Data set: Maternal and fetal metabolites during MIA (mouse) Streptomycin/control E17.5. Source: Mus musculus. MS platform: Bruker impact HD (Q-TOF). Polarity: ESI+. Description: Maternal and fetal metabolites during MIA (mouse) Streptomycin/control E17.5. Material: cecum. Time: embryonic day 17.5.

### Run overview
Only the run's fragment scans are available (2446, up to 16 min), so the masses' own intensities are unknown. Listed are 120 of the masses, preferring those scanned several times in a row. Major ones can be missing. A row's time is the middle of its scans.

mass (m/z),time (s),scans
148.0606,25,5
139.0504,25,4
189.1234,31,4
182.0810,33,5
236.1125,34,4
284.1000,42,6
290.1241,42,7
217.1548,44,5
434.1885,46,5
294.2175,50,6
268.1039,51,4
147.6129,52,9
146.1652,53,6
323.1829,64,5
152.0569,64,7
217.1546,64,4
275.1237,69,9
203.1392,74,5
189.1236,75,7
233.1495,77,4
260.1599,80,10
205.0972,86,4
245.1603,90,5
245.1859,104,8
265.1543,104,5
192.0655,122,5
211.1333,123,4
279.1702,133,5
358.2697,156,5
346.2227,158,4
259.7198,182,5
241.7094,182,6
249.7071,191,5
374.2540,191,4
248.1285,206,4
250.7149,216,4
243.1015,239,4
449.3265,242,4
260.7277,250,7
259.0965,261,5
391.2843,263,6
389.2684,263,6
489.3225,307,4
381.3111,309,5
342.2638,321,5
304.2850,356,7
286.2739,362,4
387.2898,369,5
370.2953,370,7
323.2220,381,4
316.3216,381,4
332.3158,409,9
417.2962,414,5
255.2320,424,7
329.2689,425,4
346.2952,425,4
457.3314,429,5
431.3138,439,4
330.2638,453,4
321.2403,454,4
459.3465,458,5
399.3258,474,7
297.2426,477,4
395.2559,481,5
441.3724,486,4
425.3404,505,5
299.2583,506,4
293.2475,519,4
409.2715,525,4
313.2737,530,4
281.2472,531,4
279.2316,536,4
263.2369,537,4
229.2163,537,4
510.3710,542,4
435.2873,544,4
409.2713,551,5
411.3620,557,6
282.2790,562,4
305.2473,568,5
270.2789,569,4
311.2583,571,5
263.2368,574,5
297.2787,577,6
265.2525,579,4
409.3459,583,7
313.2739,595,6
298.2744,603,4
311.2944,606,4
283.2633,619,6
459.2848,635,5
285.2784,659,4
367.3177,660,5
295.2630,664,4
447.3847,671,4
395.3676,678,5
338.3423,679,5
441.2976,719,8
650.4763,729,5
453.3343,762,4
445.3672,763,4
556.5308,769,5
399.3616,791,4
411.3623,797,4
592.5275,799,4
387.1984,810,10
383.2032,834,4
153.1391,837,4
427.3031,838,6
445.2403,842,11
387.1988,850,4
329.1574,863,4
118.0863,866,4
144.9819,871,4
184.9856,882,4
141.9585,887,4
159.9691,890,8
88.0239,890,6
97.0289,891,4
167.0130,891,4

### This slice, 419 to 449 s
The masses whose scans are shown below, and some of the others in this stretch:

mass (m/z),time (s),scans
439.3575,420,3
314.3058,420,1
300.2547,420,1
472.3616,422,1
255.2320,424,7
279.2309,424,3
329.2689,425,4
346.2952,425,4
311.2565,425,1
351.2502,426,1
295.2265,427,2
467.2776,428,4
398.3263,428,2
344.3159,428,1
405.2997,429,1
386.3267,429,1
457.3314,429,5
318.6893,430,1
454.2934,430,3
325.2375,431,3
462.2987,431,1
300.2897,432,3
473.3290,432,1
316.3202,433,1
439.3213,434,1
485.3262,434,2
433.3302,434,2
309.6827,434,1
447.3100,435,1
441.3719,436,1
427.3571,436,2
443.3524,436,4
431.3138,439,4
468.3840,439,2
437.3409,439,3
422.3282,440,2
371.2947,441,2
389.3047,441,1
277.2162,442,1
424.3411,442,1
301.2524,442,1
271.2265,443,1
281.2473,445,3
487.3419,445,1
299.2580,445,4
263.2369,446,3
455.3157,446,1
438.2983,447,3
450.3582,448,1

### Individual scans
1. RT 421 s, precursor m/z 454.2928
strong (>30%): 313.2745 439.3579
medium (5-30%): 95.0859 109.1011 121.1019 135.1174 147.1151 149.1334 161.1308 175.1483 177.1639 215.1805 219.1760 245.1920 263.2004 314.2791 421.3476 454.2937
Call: [M+H]+ of LPE 16:0, C21H44NO7P (rule-based lipid annotation).
Assigned peaks: m/z 454.2937 precursor; m/z 313.2745 C19H37O3+; m/z 215.1805 C16H23+; m/z 177.1639 C13H21+; m/z 175.1483 C13H19+; m/z 149.1334 C11H17+; m/z 135.1174 C10H15+; m/z 121.1019 C9H13+; m/z 109.1011 C8H13+; m/z 95.0859 C7H11+

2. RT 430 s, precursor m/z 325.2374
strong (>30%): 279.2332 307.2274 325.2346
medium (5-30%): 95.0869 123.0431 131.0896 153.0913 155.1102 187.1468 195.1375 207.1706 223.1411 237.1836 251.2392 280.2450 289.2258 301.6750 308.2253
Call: Precursor loses H2O to 307.2274, CH2O2 to 279.2332. Small ions: 153.0913 C9H13O2+. Formula: undetermined. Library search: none.

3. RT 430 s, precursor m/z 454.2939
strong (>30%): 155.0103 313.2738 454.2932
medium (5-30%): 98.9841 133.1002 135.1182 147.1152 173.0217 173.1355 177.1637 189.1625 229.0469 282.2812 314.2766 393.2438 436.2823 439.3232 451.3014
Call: Lipid: LPE 16:0 (C21H44NO7P, [M+H]+).
Assigned peaks: m/z 454.2932 precursor; m/z 436.2823 C21H43NO6P+ (H2O lost); m/z 313.2738 C19H37O3+; m/z 229.0469 C6H14O7P+; m/z 177.1637 C13H21+; m/z 173.0217 C3H10O6P+; m/z 155.0103 C3H8O5P+; m/z 98.9841 H4O4P+

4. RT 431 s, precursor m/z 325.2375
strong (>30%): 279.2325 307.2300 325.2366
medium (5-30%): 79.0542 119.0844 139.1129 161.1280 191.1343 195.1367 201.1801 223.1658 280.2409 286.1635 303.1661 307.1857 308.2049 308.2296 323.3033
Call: Tentative composition C19H33O4+.

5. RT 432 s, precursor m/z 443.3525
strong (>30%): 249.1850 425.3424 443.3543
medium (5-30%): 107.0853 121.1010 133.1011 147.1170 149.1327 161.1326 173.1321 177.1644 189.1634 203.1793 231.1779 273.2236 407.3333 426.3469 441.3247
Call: Level 3: related to the [M+H-H2O]+ ion of ChenoDeoxyCholic acid, CC(CCC(=O)O)C1CCC2C3C(O)CC4CC(O)CCC4(C)C3CCC12C, with +C5H8 (+68.0626 Da). That gives C29H47O3+. The formula is firmer than the structure.
Assigned peaks: m/z 443.3543 precursor; m/z 425.3424 C29H45O2+ (H2O lost); m/z 249.1850 C16H25O2+; m/z 203.1793 C15H23+; m/z 189.1634 C14H21+; m/z 177.1644 C13H21+; m/z 173.1321 C13H17+; m/z 161.1326 C12H17+; m/z 149.1327 C11H17+; m/z 147.1170 C11H15+; m/z 133.1011 C10H13+; m/z 121.1010 C9H13+; m/z 107.0853 C8H11+

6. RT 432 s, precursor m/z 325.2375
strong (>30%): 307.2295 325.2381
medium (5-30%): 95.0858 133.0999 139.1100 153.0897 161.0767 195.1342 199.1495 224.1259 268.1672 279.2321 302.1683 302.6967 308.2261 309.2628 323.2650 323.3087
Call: Tentative composition C19H33O4+. This scan alone may not settle the call.

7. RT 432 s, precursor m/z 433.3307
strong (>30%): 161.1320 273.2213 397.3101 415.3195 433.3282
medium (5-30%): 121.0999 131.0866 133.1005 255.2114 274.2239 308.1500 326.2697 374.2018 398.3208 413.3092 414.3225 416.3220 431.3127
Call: Precursor loses H2O to 415.3195, 2 H2O to 397.3101. Tentative formulas, best first: C27H45O4+, score 0.93. Assuming C27H45O4+: assigned ions: 415.3195 C27H43O3+, 397.3101 C27H41O2+, 273.2213 C19H29O+, 255.2114 C19H27+, 161.1320 C12H17+, 133.1005 C10H13+. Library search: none.

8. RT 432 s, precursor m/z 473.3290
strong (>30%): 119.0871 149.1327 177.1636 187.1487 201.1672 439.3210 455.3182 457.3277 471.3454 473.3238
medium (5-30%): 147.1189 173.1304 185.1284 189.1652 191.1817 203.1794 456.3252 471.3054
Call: Precursor loses H2O to 455.3182. Small ions: 149.1327 C11H17+. Formula: undetermined. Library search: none.

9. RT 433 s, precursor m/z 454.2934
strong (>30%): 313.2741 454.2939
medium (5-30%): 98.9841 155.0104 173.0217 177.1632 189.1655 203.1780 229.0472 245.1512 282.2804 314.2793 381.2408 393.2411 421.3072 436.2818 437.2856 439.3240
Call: [M+H]+ of LPE 16:0, C21H44NO7P (rule-based lipid annotation). Branching and the place of the chain on the backbone are not determined.
Assigned peaks: m/z 454.2939 precursor; m/z 436.2818 C21H43NO6P+ (H2O lost); m/z 393.2411 C19H38O6P+ (C2H7NO lost); m/z 381.2408 C18H38O6P+ (C3H7NO lost); m/z 313.2741 C19H37O3+; m/z 229.0472 C6H14O7P+; m/z 177.1632 C13H21+; m/z 173.0217 C3H10O6P+; m/z 155.0104 C3H8O5P+; m/z 98.9841 H4O4P+

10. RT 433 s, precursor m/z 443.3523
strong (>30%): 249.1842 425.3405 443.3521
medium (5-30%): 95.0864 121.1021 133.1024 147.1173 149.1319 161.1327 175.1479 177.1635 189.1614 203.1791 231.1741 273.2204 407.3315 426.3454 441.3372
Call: The ion is C29H47O3+.
Assigned peaks: m/z 443.3521 precursor; m/z 425.3405 C29H45O2+ (H2O lost); m/z 407.3315 C29H43O+ (2 H2O lost); m/z 273.2204 C19H29O+; m/z 249.1842 C16H25O2+; m/z 231.1741 C16H23O+; m/z 203.1791 C15H23+; m/z 177.1635 C13H21+; m/z 175.1479 C13H19+; m/z 161.1327 C12H17+; m/z 149.1319 C11H17+; m/z 147.1173 C11H15+; m/z 121.1021 C9H13+; m/z 95.0864 C7H11+

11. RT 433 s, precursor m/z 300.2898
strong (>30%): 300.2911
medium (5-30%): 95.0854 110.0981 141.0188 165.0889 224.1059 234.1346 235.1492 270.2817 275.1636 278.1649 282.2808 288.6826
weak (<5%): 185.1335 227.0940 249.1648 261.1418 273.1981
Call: Tentative composition C18H38NO2+.

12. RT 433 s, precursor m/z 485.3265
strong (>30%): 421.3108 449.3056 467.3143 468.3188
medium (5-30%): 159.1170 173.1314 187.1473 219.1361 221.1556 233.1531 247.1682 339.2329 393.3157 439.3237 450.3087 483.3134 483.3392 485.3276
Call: The ion is C30H45O5+.
Assigned peaks: m/z 485.3276 precursor; m/z 467.3143 C30H43O4+ (H2O lost); m/z 449.3056 C30H41O3+ (2 H2O lost); m/z 421.3108 C29H41O2+ (CH2O2 + H2O lost); m/z 393.3157 C28H41O+ (C2H4O4 lost); m/z 339.2329 C23H31O2+; m/z 233.1531 C15H21O2+; m/z 187.1473 C14H19+; m/z 159.1170 C12H15+

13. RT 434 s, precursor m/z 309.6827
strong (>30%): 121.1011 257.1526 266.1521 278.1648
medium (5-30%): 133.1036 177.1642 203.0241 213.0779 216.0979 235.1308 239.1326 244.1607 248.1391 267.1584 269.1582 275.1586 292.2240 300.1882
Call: Formula: undetermined. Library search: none.

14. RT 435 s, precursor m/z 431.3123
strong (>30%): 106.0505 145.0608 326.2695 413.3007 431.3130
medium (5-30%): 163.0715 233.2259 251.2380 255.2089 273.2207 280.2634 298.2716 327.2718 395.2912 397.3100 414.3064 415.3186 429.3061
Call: Likely formula C22H42N2O6 ([M+H]+, ion C22H43N2O6+).
Assigned peaks: m/z 431.3130 precursor; m/z 413.3007 C22H41N2O5+ (H2O lost); m/z 395.2912 C22H39N2O4+ (2 H2O lost); m/z 326.2695 C19H36NO3+; m/z 280.2634 C18H34NO+; m/z 273.2207 C19H29O+; m/z 251.2380 C17H31O+; m/z 233.2259 C17H29+; m/z 163.0715 C5H11N2O4+; m/z 145.0608 C5H9N2O3+; m/z 106.0505 C3H8NO3+
Structure candidates for C22H42N2O6 [M+H]+, most likely first: N-3-hydroxy-13-methyl-hexadecanoyl glycyl-serine, CC(C)CCCCCCCCCCCC(O)CC(=O)NCC(=O)NC(CO)C(=O)O: 0.46; CCCCCCCCCCCCCCC(O)CC(=O)NCC(=O)NC(CO)C(=O)O (in silico): 0.04; not listed: 0.50

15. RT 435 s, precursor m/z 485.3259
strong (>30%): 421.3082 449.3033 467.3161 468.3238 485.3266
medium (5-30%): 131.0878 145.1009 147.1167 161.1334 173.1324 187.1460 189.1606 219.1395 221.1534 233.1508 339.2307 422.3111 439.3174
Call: The ion is C30H45O5+.

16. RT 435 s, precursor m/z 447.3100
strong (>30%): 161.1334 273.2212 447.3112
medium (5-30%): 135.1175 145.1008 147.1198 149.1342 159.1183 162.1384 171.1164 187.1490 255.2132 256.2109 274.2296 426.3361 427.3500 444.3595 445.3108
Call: Small ions: 171.1164 C13H15+, 145.1008 C11H13+. Formula: undetermined. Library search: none.

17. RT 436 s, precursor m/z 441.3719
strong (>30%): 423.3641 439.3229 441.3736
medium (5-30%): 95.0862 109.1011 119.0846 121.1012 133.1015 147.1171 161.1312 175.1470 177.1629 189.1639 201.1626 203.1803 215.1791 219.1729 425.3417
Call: The ion is C30H49O2+.
Assigned peaks: m/z 441.3736 precursor; m/z 425.3417 C29H45O2+ (CH4 lost); m/z 215.1791 C16H23+; m/z 203.1803 C15H23+; m/z 189.1639 C14H21+; m/z 177.1629 C13H21+; m/z 147.1171 C11H15+; m/z 133.1015 C10H13+; m/z 121.1012 C9H13+; m/z 119.0846 C9H11+; m/z 109.1011 C8H13+; m/z 95.0862 C7H11+

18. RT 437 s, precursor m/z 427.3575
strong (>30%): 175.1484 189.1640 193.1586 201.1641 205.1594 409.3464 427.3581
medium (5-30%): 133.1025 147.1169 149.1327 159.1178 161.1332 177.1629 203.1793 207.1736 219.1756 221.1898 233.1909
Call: The ion is C29H47O2+.
Assigned peaks: m/z 427.3581 precursor; m/z 409.3464 C29H45O+ (H2O lost); m/z 233.1909 C16H25O+; m/z 221.1898 C15H25O+; m/z 207.1736 C14H23O+; m/z 205.1594 C14H21O+; m/z 203.1793 C15H23+; m/z 201.1641 C15H21+; m/z 193.1586 C13H21O+; m/z 189.1640 C14H21+; m/z 177.1629 C13H21+; m/z 175.1484 C13H19+; m/z 161.1332 C12H17+; m/z 159.1178 C12H15+; m/z 149.1327 C11H17+; m/z 147.1169 C11H15+

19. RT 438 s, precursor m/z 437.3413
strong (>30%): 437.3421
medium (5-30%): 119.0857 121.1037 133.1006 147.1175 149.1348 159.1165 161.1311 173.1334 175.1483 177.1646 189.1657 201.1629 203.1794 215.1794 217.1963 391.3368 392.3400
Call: The ion is C30H45O2+. Class: Prenol lipids.
Assigned peaks: m/z 391.3368 C29H43+ (CH2O2 lost); m/z 215.1794 C16H23+; m/z 203.1794 C15H23+; m/z 201.1629 C15H21+; m/z 177.1646 C13H21+; m/z 175.1483 C13H19+; m/z 173.1334 C13H17+; m/z 159.1165 C12H15+; m/z 147.1175 C11H15+; m/z 133.1006 C10H13+; m/z 119.0857 C9H11+

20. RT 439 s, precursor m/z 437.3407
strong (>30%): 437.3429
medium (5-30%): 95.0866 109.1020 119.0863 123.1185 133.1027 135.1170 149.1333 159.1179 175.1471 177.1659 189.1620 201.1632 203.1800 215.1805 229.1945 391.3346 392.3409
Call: The ion is C30H45O2+. Class: Prenol lipids.
Assigned peaks: m/z 437.3429 precursor; m/z 391.3346 C29H43+ (CH2O2 lost); m/z 229.1945 C17H25+; m/z 215.1805 C16H23+; m/z 203.1800 C15H23+; m/z 201.1632 C15H21+; m/z 159.1179 C12H15+; m/z 149.1333 C11H17+; m/z 135.1170 C10H15+; m/z 119.0863 C9H11+; m/z 109.1020 C8H13+

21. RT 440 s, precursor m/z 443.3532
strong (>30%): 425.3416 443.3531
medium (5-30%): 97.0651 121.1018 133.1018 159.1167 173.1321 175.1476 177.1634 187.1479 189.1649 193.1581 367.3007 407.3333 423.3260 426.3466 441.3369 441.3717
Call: Tentative composition C29H47O3+.
Assigned peaks: m/z 443.3531 precursor; m/z 425.3416 C29H45O2+ (H2O lost); m/z 367.3007 C26H39O+ (C3H8O2 lost); m/z 193.1581 C13H21O+; m/z 187.1479 C14H19+; m/z 177.1634 C13H21+; m/z 175.1476 C13H19+; m/z 173.1321 C13H17+; m/z 159.1167 C12H15+; m/z 133.1018 C10H13+; m/z 121.1018 C9H13+; m/z 97.0651 C6H9O+

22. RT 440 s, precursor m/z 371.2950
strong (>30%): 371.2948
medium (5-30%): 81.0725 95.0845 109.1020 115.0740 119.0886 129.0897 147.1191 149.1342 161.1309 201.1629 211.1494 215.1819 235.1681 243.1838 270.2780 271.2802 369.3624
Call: The ion is C25H39O2+.

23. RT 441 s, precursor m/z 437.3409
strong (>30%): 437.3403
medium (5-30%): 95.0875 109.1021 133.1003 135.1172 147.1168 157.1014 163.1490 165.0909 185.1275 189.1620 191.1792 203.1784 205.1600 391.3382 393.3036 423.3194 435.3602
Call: The ion is C30H45O2+.

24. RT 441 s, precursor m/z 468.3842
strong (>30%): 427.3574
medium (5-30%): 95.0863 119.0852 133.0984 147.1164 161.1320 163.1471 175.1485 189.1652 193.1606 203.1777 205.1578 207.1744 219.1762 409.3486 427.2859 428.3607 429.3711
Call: Small ions: 161.1320 C12H17+, 147.1164 C11H15+, 119.0852 C9H11+. Formula: undetermined. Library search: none.

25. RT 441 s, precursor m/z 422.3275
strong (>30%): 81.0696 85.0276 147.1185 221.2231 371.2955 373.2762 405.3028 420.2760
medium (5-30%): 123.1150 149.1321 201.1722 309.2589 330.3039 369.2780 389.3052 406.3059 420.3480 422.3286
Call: Small ions: 149.1321 C11H17+, 81.0696 C6H9+. Formula: undetermined. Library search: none.

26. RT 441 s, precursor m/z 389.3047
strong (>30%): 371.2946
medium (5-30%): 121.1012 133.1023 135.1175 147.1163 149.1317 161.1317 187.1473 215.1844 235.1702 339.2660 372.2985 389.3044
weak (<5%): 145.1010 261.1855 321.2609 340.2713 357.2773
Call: The ion is C25H41O3+.
Assigned peaks: m/z 389.3044 precursor; m/z 371.2946 C25H39O2+ (H2O lost); m/z 261.1855 C17H25O2+; m/z 235.1702 C15H23O2+; m/z 187.1473 C14H19+; m/z 161.1317 C12H17+; m/z 149.1317 C11H17+; m/z 147.1163 C11H15+; m/z 135.1175 C10H15+; m/z 121.1012 C9H13+
Structure candidates, most likely first: COC(=O)CCC(C)C1CCC2C3CC(O)C4CC(O)CCC4(C)C3CCC12C as [M+H-H2O]+: 0.09; COC(=O)CCC(C)C1CCC2C3CC=C4CC(O)CCC4(C)C3CCC12C as [M+H]+: 0.08; not listed: 0.83

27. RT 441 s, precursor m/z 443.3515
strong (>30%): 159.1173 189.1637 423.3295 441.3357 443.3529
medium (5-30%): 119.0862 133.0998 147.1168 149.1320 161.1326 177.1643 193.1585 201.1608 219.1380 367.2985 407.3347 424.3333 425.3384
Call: Tentative composition C29H47O3+. This scan alone may not settle the call.

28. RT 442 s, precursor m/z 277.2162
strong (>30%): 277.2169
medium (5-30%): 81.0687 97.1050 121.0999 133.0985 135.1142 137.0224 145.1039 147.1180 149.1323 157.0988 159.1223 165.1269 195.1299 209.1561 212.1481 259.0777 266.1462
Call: Tentative composition C18H29O2+.

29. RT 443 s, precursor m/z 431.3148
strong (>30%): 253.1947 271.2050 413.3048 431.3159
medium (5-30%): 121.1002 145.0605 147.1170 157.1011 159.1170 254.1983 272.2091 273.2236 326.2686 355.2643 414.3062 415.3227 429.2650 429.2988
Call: Likely formula C27H42O4 ([M+H]+, ion C27H43O4+). Class: Steroids and steroid derivatives.
Assigned peaks: m/z 431.3159 precursor; m/z 413.3048 C27H41O3+ (H2O lost); m/z 355.2643 C24H35O2+ (C3H8O2 lost); m/z 271.2050 C19H27O+; m/z 253.1947 C19H25+; m/z 159.1170 C12H15+; m/z 157.1011 C12H13+; m/z 147.1170 C11H15+

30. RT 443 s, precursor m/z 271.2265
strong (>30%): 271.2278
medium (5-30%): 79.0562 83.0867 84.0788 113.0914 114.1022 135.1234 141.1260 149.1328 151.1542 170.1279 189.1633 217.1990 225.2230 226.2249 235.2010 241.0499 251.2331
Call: Formula: undetermined. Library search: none.

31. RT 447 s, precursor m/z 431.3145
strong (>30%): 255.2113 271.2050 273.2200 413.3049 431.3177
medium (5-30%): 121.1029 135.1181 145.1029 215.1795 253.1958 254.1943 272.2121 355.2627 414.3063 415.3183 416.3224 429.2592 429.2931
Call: The ion is C27H43O4+.
Assigned peaks: m/z 431.3177 precursor; m/z 413.3049 C27H41O3+ (H2O lost); m/z 355.2627 C24H35O2+ (C3H8O2 lost); m/z 271.2050 C19H27O+; m/z 255.2113 C19H27+; m/z 253.1958 C19H25+; m/z 215.1795 C16H23+

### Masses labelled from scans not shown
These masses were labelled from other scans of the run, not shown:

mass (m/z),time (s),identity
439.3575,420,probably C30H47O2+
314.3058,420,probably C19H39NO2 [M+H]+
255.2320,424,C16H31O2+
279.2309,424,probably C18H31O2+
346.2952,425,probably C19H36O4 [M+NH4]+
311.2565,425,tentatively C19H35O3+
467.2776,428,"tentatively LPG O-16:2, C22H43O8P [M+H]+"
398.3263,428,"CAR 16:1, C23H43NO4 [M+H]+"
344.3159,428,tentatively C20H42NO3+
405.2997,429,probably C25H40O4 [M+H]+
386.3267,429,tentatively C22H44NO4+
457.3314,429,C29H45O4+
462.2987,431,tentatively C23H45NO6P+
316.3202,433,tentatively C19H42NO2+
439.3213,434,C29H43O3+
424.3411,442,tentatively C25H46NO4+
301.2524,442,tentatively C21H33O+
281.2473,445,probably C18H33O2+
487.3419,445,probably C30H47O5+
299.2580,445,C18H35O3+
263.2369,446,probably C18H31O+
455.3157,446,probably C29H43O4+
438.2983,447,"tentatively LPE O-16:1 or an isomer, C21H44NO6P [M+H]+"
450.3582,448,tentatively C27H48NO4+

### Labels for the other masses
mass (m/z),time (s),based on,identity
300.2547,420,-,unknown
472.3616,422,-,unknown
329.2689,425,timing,probably [M+H]+ of the molecule that gives 346.2952 (C19H36O4)
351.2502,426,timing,probably [M+Na]+ of the molecule that gives 346.2952 (C19H36O4)
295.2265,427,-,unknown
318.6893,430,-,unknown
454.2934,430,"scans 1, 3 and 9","LPE 16:0, C21H44NO7P [M+H]+"
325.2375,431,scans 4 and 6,tentatively C19H33O4+
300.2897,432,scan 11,tentatively C18H38NO2+
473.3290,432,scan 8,unknown
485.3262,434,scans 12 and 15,C30H45O5+
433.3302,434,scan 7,unknown
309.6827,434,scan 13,unknown
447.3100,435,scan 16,unknown
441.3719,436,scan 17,C30H49O2+
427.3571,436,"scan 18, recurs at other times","C29H47O2+ (perhaps background, or a peak's tail)"
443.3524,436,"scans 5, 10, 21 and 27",C29H47O3+
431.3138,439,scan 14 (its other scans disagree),probably C22H42N2O6 [M+H]+
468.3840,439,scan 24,unknown
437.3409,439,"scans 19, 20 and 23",C30H45O2+
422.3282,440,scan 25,unknown
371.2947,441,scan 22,probably C25H39O2+
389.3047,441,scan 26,C25H41O3+
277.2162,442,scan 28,tentatively C18H29O2+
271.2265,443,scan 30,unknown

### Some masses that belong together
- At 425 s, 3 masses probably come from one molecule, C19H36O4: 346.2952 [M+NH4]+, 329.2689 [M+H]+ and 351.2502 [M+Na]+.